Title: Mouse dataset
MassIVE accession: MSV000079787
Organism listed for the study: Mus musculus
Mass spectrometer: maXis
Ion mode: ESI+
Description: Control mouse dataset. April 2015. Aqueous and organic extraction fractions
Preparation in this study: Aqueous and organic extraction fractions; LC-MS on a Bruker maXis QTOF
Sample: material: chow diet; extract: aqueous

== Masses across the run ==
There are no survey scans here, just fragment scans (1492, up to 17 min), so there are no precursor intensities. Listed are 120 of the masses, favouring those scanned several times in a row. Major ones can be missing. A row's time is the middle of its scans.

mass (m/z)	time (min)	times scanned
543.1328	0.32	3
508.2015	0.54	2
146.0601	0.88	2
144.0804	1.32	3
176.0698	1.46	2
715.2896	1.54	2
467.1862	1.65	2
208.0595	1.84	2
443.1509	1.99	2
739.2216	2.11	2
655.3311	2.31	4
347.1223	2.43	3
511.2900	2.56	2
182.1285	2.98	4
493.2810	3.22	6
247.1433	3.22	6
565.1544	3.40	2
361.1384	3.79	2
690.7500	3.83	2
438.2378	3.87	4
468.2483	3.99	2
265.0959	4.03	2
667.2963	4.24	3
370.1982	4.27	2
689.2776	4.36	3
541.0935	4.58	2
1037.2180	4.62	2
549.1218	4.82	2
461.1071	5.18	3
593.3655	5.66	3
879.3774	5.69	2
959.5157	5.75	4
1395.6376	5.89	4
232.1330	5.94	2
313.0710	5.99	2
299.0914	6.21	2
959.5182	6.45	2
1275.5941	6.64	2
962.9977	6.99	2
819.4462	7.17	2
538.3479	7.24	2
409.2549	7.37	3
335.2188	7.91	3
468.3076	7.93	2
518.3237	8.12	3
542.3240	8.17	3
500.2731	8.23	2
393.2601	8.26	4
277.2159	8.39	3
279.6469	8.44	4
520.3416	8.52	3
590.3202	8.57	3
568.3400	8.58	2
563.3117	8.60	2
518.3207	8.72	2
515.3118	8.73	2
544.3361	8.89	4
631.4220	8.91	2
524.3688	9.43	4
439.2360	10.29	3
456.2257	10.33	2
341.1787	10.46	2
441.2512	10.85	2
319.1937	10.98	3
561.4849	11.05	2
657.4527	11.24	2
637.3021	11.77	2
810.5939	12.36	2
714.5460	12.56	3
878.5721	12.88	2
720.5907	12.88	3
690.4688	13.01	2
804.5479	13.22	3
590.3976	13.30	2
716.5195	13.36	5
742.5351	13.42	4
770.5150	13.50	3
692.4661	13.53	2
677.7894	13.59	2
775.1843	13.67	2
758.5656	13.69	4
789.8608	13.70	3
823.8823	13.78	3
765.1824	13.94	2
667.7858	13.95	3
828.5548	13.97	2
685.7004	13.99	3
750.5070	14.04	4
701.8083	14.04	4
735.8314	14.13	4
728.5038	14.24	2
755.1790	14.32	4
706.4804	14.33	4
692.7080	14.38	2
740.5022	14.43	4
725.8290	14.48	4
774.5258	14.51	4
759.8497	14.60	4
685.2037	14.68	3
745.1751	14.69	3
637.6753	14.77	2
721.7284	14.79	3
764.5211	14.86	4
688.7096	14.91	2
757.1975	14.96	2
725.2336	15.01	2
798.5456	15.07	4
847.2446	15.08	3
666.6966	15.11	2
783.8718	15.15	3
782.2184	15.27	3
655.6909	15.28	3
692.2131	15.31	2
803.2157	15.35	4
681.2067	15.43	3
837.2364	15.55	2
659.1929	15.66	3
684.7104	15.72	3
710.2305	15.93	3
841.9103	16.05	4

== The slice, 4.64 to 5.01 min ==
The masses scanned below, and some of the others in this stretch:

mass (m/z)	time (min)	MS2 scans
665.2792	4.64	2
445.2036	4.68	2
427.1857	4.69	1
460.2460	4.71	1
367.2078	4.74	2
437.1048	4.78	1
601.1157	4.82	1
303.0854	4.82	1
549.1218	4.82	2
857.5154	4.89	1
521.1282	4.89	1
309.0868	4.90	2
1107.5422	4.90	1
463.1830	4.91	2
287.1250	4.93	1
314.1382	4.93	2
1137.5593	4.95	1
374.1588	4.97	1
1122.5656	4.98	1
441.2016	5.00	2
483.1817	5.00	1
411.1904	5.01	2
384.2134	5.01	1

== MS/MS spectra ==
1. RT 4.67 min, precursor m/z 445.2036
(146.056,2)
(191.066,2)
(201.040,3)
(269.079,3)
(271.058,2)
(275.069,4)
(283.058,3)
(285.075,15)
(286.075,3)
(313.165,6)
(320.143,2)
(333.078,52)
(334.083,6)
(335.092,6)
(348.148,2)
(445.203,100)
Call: Likely formula C19H34O10 ([M+Na]+, ion C19H34NaO10+). A better scan would help confirm this. Estimated probability 0.71.
Structure candidates for C19H34O10 [M+Na]+, most likely first: 1-Octen-3-yl primeveroside, C=CC(CCCCC)OC1OC(COC2OCC(O)C(O)C2O)C(O)C(O)C1O 0.26 | none of these 0.74
Peak formulas, by exact mass: m/z 201.040 C8H9O6+ | m/z 313.165 C16H25O6+ | m/z 333.078 C11H18NaO10+ loss of C8H16 | m/z 335.092 C11H20NaO10+ loss of C8H14 | m/z 445.203 C19H34NaO10+ (precursor)

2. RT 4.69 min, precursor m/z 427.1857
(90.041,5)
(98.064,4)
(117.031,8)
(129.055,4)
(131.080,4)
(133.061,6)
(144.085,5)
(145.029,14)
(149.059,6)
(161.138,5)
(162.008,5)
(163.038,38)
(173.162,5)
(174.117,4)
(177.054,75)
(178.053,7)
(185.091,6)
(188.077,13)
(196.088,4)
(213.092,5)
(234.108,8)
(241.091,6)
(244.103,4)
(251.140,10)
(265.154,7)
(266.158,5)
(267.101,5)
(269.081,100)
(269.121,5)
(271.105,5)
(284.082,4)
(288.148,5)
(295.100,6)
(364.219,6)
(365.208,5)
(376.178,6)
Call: Likely formula C23H26N2O6 ([M+H]+, ion C23H27N2O6+). Estimated probability 0.83.
Structure candidates for C23H26N2O6 [M+H]+, most likely first: COc1cc(C=CC(=O)NCCCNC(=O)C=Cc2ccc(O)c(OC)c2)ccc1O 0.08 | COc1cc(C=CC(=O)NCCCCNC(=O)C=Cc2ccc(O)c(O)c2)ccc1O (in silico) 0.06 | COc1ccc(C=CC(=O)NCCCCNC(=O)C=Cc2ccc(O)c(O)c2)cc1O (in silico) 0.04 | COc1ccc(C=CC(=O)NCCCNC(=O)C=Cc2ccc(OC)c(O)c2)cc1O 0.04 | none of these 0.78
Peak formulas, by exact mass: m/z 129.055 C6H9O3+ | m/z 131.080 C5H11N2O2+ | m/z 133.061 C4H9N2O3+ | m/z 149.059 C9H9O2+ | m/z 163.038 C9H7O3+ | m/z 177.054 C10H9O3+ | m/z 185.091 C8H13N2O3+ | m/z 251.140 C13H19N2O3+ loss of C10H8O3 | m/z 265.154 C14H21N2O3+ loss of C9H6O3 | m/z 267.101 C17H15O3+ loss of C6H12N2O3 | m/z 269.081 C16H13O4+ loss of C7H14N2O2 | m/z 271.105 C15H15N2O3+ loss of C8H12O3

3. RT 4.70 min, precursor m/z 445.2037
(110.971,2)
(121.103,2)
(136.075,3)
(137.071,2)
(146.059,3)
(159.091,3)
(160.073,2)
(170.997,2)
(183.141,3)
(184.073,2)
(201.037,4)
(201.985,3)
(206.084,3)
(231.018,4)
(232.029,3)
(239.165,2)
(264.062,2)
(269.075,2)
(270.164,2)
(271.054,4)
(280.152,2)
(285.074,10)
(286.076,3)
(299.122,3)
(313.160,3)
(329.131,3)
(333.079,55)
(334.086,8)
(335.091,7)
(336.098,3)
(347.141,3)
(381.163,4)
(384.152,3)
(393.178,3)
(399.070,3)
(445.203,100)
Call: Likely formula C19H34O10 ([M+Na]+, ion C19H34NaO10+). A better scan would help confirm this. Estimated probability 0.72.
Structure candidates for C19H34O10 [M+Na]+, most likely first: 1-Octen-3-yl primeveroside, C=CC(CCCCC)OC1OC(COC2OCC(O)C(O)C2O)C(O)C(O)C1O 0.26 | none of these 0.74
Peak formulas, by exact mass: m/z 201.037 C6H10NaO6+ | m/z 239.165 C14H23O3+ | m/z 313.160 C14H26NaO6+ loss of C5H8O4 | m/z 333.079 C11H18NaO10+ loss of C8H16 | m/z 445.203 C19H34NaO10+ (precursor)

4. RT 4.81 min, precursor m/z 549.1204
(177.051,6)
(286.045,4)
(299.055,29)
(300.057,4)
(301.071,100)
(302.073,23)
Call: Tentative composition C25H25O14+. Estimated probability 0.80.
Structure candidates for C25H24O14 [M+H]+, most likely first: Chrysoeriol 7-O-(6''-malonyl-glucoside), COc1cc(-c2cc(=O)c3c(O)cc(OC4OC(COC(=O)CC(=O)O)C(O)C(O)C4O)cc3o2)ccc1O 0.14 | COc1c(OC2OC(COC(=O)CC(=O)O)C(O)C(O)C2O)cc2occ(-c3ccc(O)cc3)c(=O)c2c1O 0.10 | COc1c(OC2OC(COC(=O)CC(=O)O)C(O)C(O)C2O)cc2oc(-c3ccc(O)cc3)cc(=O)c2c1O 0.09 | none of these 0.67
Peak formulas, by exact mass: m/z 299.055 C16H11O6+ | m/z 301.071 C16H13O6+

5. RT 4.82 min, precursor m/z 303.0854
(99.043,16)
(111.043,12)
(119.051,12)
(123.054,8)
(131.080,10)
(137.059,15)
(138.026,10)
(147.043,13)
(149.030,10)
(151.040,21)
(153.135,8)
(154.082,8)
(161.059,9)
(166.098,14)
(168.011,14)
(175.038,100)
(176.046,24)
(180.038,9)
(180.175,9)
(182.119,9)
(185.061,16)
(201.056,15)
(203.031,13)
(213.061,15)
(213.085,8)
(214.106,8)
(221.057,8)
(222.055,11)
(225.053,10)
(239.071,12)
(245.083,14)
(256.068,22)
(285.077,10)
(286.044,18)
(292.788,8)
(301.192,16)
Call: The ion is C16H15O6+.

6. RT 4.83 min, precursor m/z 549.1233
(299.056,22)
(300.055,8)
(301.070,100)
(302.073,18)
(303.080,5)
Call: Likely formula C25H24O14 ([M+H]+, ion C25H25O14+). Estimated probability 0.82.
Peak formulas, by exact mass: m/z 299.056 C16H11O6+ | m/z 301.070 C16H13O6+

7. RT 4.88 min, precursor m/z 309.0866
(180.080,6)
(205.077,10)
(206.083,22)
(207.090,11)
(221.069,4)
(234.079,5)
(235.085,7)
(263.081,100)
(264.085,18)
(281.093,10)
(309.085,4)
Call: [M+H]+ of C17H12N2O4, probably Flazin, O=C(O)c1cc2c([nH]c3ccccc32)c(-c2ccc(CO)o2)n1. Estimated probability 0.81. Class: Harmala alkaloids.
Structure candidates for C17H12N2O4 [M+H]+, most likely first: Flazin, O=C(O)c1cc2c([nH]c3ccccc32)c(-c2ccc(CO)o2)n1 0.81 | none of these 0.19
Peak formulas, by exact mass: m/z 180.080 C13H10N+ loss of C4H3NO4 | m/z 205.077 C14H9N2+ loss of C3H4O4 | m/z 206.083 C14H10N2+• | m/z 207.090 C14H11N2+ loss of C3H2O4 | m/z 221.069 C14H9N2O+ loss of C3H4O3 | m/z 235.085 C15H11N2O+ loss of C2H2O3 | m/z 263.081 C16H11N2O2+ loss of CH2O2 | m/z 281.093 C16H13N2O3+ loss of CO | m/z 309.085 C17H13N2O4+ (precursor)

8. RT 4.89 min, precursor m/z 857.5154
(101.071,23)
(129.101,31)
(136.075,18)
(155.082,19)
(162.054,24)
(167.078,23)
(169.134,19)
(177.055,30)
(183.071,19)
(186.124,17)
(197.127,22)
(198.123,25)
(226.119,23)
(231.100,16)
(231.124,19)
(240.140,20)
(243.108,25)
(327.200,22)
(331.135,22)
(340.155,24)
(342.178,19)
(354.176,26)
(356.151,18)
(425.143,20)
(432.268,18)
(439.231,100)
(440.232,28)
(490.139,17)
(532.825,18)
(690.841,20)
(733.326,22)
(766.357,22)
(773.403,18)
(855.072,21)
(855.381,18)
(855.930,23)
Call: By mass alone: 169.134 C9H17N2O+, 101.071 C4H9N2O+.

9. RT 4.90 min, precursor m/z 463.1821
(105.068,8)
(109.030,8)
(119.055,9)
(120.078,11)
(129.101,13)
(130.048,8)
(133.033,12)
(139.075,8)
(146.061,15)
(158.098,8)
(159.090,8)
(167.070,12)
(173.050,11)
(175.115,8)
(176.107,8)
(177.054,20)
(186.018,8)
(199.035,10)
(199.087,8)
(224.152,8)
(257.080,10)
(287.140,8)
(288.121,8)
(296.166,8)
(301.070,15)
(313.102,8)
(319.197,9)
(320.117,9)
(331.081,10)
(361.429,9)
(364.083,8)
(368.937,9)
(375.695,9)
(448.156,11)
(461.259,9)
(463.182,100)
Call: [M+Na]+ of C24H28N2O6, probably Diferuloyl putrescine, COc1cc(C=CC(=O)NCCCCNC(=O)C=Cc2ccc(O)c(OC)c2)ccc1O. Estimated probability 0.76. Class: Cinnamic acids and derivatives. This ion alone may not settle the call.
Peak formulas, by exact mass: m/z 120.078 C6H11NNa+ | m/z 129.101 C6H13N2O+ | m/z 130.048 C3H9NNaO3+ | m/z 139.075 C8H11O2+ | m/z 159.090 C10H11N2+ | m/z 167.070 C9H11O3+ | m/z 176.107 C11H14NO+ | m/z 177.054 C10H9O3+ feruloyl acylium | m/z 199.087 C12H11N2O+ | m/z 257.080 C15H13O4+ | m/z 301.070 C16H13O6+ loss of C8H15N2Na | m/z 313.102 C16H18NaO5+ loss of C8H10N2O | m/z 448.156 C23H25N2NaO6+• | m/z 463.182 C24H28N2NaO6+ (precursor)

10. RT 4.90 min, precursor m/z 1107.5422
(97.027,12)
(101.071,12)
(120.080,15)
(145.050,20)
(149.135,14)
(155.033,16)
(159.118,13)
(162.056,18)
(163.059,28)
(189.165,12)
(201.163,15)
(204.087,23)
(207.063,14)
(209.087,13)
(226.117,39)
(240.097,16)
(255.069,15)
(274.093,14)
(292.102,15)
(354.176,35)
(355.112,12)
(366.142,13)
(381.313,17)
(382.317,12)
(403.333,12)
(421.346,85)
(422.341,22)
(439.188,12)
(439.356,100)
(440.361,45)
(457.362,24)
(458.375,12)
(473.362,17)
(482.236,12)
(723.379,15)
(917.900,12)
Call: By mass alone: 120.080 C8H10N+, 101.071 C4H9N2O+.

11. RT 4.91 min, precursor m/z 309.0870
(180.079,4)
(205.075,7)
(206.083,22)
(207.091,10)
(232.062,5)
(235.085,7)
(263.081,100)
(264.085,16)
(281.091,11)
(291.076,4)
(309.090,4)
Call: [M+H]+ of C17H12N2O4, probably Flazin, O=C(O)c1cc2c([nH]c3ccccc32)c(-c2ccc(CO)o2)n1. Estimated probability 0.81. Class: Harmala alkaloids.
Structure candidates for C17H12N2O4 [M+H]+, most likely first: Flazin, O=C(O)c1cc2c([nH]c3ccccc32)c(-c2ccc(CO)o2)n1 0.81 | none of these 0.19
Peak formulas, by exact mass: m/z 205.075 C14H9N2+ loss of C3H4O4 | m/z 206.083 C14H10N2+• | m/z 207.091 C14H11N2+ loss of C3H2O4 | m/z 235.085 C15H11N2O+ loss of C2H2O3 | m/z 263.081 C16H11N2O2+ loss of CH2O2 | m/z 281.091 C16H13N2O3+ loss of CO | m/z 291.076 C17H11N2O3+ loss of H2O

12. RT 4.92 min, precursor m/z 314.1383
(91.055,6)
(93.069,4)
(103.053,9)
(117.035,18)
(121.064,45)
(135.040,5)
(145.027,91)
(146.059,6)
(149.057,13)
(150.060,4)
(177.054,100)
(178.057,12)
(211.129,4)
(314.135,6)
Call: [M+H]+ of C18H19NO4. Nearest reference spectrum feruloyltyramine, COc1cc(C=CC(=O)NCCc2ccc(O)cc2)ccc1O; the fit is partial, so an isomer is as likely. (Benzenoids / Phenols).
Peak formulas, by exact mass: m/z 91.055 C7H7+ | m/z 93.069 C7H9+ | m/z 103.053 C8H7+ | m/z 121.064 C8H9O+ loss of C10H11NO3 | m/z 145.027 C9H5O2+ loss of C9H15NO2 | m/z 177.054 C10H9O3+ loss of C8H11NO | m/z 314.135 C18H20NO4+ (precursor)

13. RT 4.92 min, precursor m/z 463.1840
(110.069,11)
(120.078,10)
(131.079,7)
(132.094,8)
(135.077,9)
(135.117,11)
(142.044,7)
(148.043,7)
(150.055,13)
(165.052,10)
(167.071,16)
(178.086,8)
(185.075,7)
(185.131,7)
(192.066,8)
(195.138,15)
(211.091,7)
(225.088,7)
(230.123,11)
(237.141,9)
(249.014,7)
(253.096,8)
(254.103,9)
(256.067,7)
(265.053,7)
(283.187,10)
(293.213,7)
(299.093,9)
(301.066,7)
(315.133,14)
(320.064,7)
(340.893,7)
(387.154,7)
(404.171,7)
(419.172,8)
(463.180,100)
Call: [M+Na]+ of C24H28N2O6, probably Diferuloyl putrescine, COc1cc(C=CC(=O)NCCCCNC(=O)C=Cc2ccc(O)c(OC)c2)ccc1O. Estimated probability 0.78. Class: Cinnamic acids and derivatives. This ion alone may not settle the call.
Peak formulas, by exact mass: m/z 120.078 C6H11NNa+ | m/z 132.094 C10H12+• | m/z 135.117 C10H15+ | m/z 150.055 C8H8NO2+ | m/z 165.052 C7H10NaO3+ | m/z 178.086 C10H12NO2+ | m/z 185.075 C4H13N2O6+ | m/z 192.066 C10H10NO3+ from *NC(=O)C=Cc1ccc(O)c(OC)c1 | m/z 195.138 C12H19O2+ | m/z 211.091 C6H15N2O6+ | m/z 225.088 C13H14NaO2+ | m/z 254.103 C12H16NO5+ | m/z 265.053 C10H12NNaO6+• | m/z 293.213 C21H27N+• | m/z 299.093 C17H15O5+ loss of C7H13N2NaO | m/z 301.066 C14H14NaO6+ loss of C10H14N2 | m/z 320.064 C17H13NaO5+• | m/z 419.172 C23H26NNaO5+• | m/z 463.180 C24H28N2NaO6+ (precursor)

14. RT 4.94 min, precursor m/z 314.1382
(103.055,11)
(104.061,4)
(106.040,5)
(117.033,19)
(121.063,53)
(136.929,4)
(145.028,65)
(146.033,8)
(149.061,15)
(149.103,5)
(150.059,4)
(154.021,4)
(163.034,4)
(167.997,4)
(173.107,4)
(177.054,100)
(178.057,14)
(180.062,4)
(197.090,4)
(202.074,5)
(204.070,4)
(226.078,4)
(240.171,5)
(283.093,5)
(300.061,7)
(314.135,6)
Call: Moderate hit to feruloyltyramine, COc1cc(C=CC(=O)NCCc2ccc(O)cc2)ccc1O; C18H19NO4 as [M+H]+. The formula is firmer than the structure. Belongs to Phenols.
Peak formulas, by exact mass: m/z 103.055 C8H7+ | m/z 117.033 C8H5O+ loss of C10H15NO3 | m/z 121.063 C8H9O+ loss of C10H11NO3 | m/z 145.028 C9H5O2+ loss of C9H15NO2 | m/z 177.054 C10H9O3+ loss of C8H11NO | m/z 314.135 C18H20NO4+ (precursor)

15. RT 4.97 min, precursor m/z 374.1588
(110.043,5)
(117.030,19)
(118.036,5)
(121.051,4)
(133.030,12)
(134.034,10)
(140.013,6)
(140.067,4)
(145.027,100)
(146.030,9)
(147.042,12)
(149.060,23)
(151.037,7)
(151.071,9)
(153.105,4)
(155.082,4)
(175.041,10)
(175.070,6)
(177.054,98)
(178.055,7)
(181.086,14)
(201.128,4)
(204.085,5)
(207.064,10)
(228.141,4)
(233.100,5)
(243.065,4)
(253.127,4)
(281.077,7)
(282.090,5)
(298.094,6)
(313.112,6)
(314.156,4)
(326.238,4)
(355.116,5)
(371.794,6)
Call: [M+H]+ of C20H23NO6; best candidate, uncertain: COc1cc(C=CC(=O)NCCc2cc(OC)c(O)c(OC)c2)ccc1O. Estimated probability 0.63.
Structure candidates for C20H23NO6 [M+H]+, most likely first: COc1cc(C=CC(=O)NCCc2cc(OC)c(O)c(OC)c2)ccc1O 0.63 | none of these 0.37
Peak formulas, by exact mass: m/z 145.027 C9H5O2+ | m/z 149.060 C9H9O2+ | m/z 151.037 C8H7O3+ | m/z 177.054 C10H9O3+ loss of C10H15NO3 | m/z 181.086 C10H13O3+ loss of C10H11NO3 | m/z 204.085 C8H14NO5+ loss of C12H10O | m/z 207.064 C11H11O4+ loss of C9H13NO2 | m/z 233.100 C10H17O6+ loss of C10H7N | m/z 243.065 C14H11O4+ loss of C6H13NO2

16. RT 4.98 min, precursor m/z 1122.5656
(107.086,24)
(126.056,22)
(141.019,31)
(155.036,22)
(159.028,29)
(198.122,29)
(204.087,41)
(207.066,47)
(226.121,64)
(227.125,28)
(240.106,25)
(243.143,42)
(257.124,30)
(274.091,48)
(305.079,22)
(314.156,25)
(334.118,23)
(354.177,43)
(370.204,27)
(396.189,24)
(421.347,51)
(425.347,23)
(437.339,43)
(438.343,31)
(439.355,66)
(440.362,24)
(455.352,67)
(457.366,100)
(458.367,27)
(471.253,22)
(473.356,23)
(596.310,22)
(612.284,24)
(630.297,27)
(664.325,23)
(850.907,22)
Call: Tentative composition C53H88NO24+. Estimated probability 0.78.
Peak formulas, by exact mass: m/z 107.086 C8H11+ | m/z 141.019 C6H5O4+ | m/z 159.028 C6H7O5+ | m/z 204.087 C8H14NO5+ | m/z 207.066 C11H11O4+ | m/z 226.121 C15H16NO+ | m/z 240.106 C8H18NO7+ | m/z 274.091 C11H16NO7+ | m/z 305.079 C19H13O4+ | m/z 334.118 C21H18O4+• | m/z 354.177 C14H28NO9+ | m/z 370.204 C15H32NO9+ | m/z 421.347 C30H45O+ | m/z 437.339 C30H45O2+ | m/z 438.343 C22H48NO7+ | m/z 439.355 C30H47O2+ | m/z 440.362 C30H48O2+• | m/z 455.352 C30H47O3+ | m/z 457.366 C30H49O3+ | m/z 471.253 C31H35O4+ | m/z 630.297 C26H48NO16+ | m/z 664.325 C31H52O15+•

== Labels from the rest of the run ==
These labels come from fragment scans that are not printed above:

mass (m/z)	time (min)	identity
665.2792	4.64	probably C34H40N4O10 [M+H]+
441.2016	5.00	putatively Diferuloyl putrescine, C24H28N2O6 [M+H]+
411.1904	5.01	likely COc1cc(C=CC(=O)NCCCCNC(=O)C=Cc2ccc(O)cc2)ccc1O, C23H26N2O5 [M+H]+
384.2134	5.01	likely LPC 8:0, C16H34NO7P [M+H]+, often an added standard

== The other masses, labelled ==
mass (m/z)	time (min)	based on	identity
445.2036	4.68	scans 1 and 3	probably C19H34O10 [M+Na]+
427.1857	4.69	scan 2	probably C23H26N2O6 [M+H]+
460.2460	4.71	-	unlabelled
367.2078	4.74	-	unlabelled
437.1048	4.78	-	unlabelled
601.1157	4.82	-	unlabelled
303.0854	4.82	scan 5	probably C16H15O6+
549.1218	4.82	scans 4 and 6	probably C25H24O14 [M+H]+
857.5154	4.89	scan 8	unlabelled
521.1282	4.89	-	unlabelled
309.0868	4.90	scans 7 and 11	likely Flazin, C17H12N2O4 [M+H]+
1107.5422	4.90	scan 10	unlabelled
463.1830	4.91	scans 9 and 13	likely Diferuloyl putrescine, C24H28N2O6 [M+Na]+
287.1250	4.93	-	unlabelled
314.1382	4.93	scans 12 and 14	tentatively feruloyltyramine or an isomer, C18H19NO4 [M+H]+
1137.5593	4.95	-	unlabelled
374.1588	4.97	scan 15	tentatively COc1cc(C=CC(=O)NCCc2cc(OC)c(O)c(OC)c2)ccc1O, C20H23NO6 [M+H]+
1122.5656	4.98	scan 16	tentatively C53H88NO24+
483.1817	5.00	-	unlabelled